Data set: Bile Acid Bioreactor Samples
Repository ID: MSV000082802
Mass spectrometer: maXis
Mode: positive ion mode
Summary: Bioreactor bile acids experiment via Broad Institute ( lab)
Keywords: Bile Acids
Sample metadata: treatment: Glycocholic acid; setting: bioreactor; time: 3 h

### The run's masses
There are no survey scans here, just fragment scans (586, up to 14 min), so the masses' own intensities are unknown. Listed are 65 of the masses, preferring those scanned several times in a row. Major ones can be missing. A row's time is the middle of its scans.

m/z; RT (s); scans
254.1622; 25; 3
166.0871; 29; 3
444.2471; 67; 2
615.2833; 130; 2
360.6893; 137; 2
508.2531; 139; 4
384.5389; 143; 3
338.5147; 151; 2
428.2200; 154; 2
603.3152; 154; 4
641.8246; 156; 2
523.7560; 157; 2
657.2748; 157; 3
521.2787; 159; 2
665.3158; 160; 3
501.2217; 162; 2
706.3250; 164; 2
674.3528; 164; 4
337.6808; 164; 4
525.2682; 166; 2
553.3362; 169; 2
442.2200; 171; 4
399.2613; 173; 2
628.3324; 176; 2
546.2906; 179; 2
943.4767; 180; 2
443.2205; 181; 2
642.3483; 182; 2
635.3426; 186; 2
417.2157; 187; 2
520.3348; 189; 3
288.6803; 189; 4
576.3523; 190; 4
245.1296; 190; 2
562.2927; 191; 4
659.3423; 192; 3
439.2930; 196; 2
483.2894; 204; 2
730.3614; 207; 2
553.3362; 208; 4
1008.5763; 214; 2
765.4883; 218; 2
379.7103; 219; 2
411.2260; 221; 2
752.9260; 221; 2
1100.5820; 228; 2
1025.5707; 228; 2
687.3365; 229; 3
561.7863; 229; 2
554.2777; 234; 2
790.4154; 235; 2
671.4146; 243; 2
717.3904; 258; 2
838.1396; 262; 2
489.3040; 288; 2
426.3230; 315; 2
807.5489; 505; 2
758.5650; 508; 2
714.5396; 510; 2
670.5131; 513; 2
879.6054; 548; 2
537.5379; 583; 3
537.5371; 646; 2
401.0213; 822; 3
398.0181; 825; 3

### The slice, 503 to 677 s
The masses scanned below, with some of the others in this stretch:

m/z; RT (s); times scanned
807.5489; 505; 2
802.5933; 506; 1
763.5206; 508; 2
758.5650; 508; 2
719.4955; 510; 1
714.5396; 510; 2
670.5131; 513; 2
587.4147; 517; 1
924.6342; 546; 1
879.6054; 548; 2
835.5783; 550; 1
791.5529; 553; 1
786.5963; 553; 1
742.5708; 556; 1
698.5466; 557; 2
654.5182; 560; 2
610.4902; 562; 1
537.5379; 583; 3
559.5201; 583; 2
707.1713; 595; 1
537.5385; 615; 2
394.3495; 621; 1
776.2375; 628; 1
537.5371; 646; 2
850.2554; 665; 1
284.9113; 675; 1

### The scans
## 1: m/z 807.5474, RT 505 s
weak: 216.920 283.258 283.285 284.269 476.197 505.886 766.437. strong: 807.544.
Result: Composition C40H80NaO14+; not identified further. Another ion of the same compound would help confirm this.

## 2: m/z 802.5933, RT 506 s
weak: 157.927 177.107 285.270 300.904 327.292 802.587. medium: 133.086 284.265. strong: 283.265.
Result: Likely CCCCCCCCCCCCCCCC(=O)OCCOCCOCCOCCOCCOCCOCCOCCOCCOCCOCCOCCO or a close isomer (C40H80O14, [M+NH4]+). Class: Fatty Acyls.
Peaks: 802.587: precursor; 283.265: C18H35O2+; 133.086: C6H13O3+

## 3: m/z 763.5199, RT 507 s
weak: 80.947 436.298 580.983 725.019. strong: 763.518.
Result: Ion formula probably C38H76NaO13+. This scan alone may not settle the call.

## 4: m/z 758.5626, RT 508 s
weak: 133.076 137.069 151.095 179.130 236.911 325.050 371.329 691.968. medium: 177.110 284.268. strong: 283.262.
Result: Tentatively CCCCCCCCCCCCCCCC(=O)OCCOCCOCCOCCOCCOCCOCCOCCOCCOCCOCCO or a related isomer (C38H76O13, [M+NH4]+).
Peaks: 371.329: C26H43O+; 283.262: C18H35O2+; 177.110: C8H17O4+; 151.095: C6H15O4+

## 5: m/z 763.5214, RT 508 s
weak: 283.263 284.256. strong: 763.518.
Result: Elutes with scan 4, and the two masses fit one molecule, C38H76O13, as [M+NH4]+ there and [M+Na]+ here. Tentatively CCCCCCCCCCCCCCCC(=O)OCCOCCOCCOCCOCCOCCOCCOCCOCCOCCOCCO or a related isomer (C38H76O13, [M+Na]+). This scan alone may not settle the call.
Peaks: 763.518: precursor; 283.263: C18H35O2+

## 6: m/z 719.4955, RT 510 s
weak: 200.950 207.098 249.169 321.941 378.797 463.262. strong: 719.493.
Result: Composition C36H72NaO12+; not identified further. Another ion of the same compound would help confirm this.

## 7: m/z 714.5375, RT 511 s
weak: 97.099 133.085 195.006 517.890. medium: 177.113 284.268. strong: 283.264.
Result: Likely CCCCCCCCCCCCCCCC(=O)OCCOCCOCCOCCOCCOCCOCCOCCOCCOCCO or a close isomer (C36H72O12, [M+NH4]+). Class: Fatty Acyls.
Peaks: 283.264: C18H35O2+; 177.113: C8H17O4+; 133.085: C6H13O3+

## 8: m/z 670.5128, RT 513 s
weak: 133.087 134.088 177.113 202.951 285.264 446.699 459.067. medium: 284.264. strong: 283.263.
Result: Likely CCCCCCCCCCCCCCCC(=O)OCCOCCOCCOCCOCCOCCOCCOCCOCCO or a close isomer (C34H68O11, [M+NH4]+). Class: Fatty Acyls.
Peaks: 283.263: C18H35O2+; 177.113: C8H17O4+; 133.087: C6H13O3+

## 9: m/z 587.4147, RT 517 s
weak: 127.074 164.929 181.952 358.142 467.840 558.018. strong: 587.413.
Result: Ion formula probably C30H60NaO9+. Another ion of the same compound would help confirm this.

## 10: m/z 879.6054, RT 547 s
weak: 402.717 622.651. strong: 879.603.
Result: Ion formula probably C44H88NaO15+. Another ion of the same compound would help confirm this.

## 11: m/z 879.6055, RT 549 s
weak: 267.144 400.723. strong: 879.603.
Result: Ion formula probably C44H88NaO15+. Another ion of the same compound would help confirm this.

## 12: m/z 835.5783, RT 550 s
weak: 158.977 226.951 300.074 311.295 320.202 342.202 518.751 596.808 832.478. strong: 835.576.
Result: Tentatively CCCCCCCCCCCCCCCCCC(=O)OCCOCCOCCOCCOCCOCCOCCOCCOCCOCCOCCOCCO or a related isomer (C42H84O14, [M+Na]+). Class: Fatty Acyls. Another ion of the same compound would help confirm this.
Peaks: 835.576: precursor; 311.295: C20H39O2+

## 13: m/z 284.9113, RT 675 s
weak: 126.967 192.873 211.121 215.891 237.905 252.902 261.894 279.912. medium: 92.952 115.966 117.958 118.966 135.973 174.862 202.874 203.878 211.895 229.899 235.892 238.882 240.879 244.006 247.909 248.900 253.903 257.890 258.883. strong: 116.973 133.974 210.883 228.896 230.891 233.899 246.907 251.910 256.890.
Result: Reads as inorganic or metal-containing ion.

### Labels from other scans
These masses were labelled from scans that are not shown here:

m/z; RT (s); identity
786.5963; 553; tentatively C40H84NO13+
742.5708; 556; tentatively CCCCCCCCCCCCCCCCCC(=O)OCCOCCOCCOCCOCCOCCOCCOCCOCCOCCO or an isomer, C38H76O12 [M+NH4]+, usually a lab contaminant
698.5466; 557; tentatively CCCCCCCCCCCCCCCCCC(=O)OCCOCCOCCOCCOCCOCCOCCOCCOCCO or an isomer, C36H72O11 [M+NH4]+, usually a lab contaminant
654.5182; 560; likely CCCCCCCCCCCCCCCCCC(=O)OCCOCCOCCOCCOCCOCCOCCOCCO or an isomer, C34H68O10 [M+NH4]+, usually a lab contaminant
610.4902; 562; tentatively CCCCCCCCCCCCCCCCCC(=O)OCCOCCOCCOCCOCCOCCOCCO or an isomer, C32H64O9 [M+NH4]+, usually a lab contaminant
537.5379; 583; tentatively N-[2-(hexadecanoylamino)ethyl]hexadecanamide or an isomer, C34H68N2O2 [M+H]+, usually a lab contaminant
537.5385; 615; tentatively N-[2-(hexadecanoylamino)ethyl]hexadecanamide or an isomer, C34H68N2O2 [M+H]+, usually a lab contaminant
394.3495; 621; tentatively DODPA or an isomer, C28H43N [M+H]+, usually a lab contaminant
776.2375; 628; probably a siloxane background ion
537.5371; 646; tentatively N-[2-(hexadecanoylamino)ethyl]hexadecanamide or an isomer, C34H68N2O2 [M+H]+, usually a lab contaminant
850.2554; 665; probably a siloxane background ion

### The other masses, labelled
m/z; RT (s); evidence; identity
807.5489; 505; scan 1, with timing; probably [M+Na]+ of the molecule that gives 802.5933 (C40H80O14), usually a lab contaminant
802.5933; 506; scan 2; likely CCCCCCCCCCCCCCCC(=O)OCCOCCOCCOCCOCCOCCOCCOCCOCCOCCOCCOCCO or an isomer, C40H80O14 [M+NH4]+, usually a lab contaminant
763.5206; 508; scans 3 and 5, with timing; probably [M+Na]+ of the molecule that gives 758.5650 (C38H76O13), usually a lab contaminant
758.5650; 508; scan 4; tentatively CCCCCCCCCCCCCCCC(=O)OCCOCCOCCOCCOCCOCCOCCOCCOCCOCCOCCO or an isomer, C38H76O13 [M+NH4]+, usually a lab contaminant
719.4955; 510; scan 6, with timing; probably [M+Na]+ of the molecule that gives 714.5396 (C36H72O12), usually a lab contaminant
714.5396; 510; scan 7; likely CCCCCCCCCCCCCCCC(=O)OCCOCCOCCOCCOCCOCCOCCOCCOCCOCCO or an isomer, C36H72O12 [M+NH4]+, usually a lab contaminant
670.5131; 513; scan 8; likely CCCCCCCCCCCCCCCC(=O)OCCOCCOCCOCCOCCOCCOCCOCCOCCO or an isomer, C34H68O11 [M+NH4]+, usually a lab contaminant
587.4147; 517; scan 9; tentatively C30H60NaO9+
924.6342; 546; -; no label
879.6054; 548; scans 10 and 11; tentatively C44H88NaO15+
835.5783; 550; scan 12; tentatively CCCCCCCCCCCCCCCCCC(=O)OCCOCCOCCOCCOCCOCCOCCOCCOCCOCCOCCOCCO or an isomer, C42H84O14 [M+Na]+, usually a lab contaminant
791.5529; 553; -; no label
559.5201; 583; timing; probably [M+Na]+ of the molecule that gives 537.5379 (tentatively N-[2-(hexadecanoylamino)ethyl]hexadecanamide or an isomer), usually a lab contaminant
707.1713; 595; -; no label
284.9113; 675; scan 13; probably an inorganic or metal-containing ion

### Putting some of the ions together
- At 506 s, 2 masses probably come from one molecule, likely CCCCCCCCCCCCCCCC(=O)OCCOCCOCCOCCOCCOCCOCCOCCOCCOCCOCCOCCO or an isomer (C40H80O14), usually a lab contaminant: 802.5933 [M+NH4]+ and 807.5489 [M+Na]+.
- At 508 s, 2 masses probably come from one molecule, tentatively CCCCCCCCCCCCCCCC(=O)OCCOCCOCCOCCOCCOCCOCCOCCOCCOCCOCCO or an isomer (C38H76O13), usually a lab contaminant: 758.5650 [M+NH4]+ and 763.5206 [M+Na]+.
- At 510 s, 2 masses probably come from one molecule, likely CCCCCCCCCCCCCCCC(=O)OCCOCCOCCOCCOCCOCCOCCOCCOCCOCCO or an isomer (C36H72O12), usually a lab contaminant: 714.5396 [M+NH4]+ and 719.4955 [M+Na]+.
- At 583 s, 2 masses probably come from one molecule, tentatively N-[2-(hexadecanoylamino)ethyl]hexadecanamide or an isomer (C34H68N2O2), usually a lab contaminant: 537.5379 [M+H]+ and 559.5201 [M+Na]+.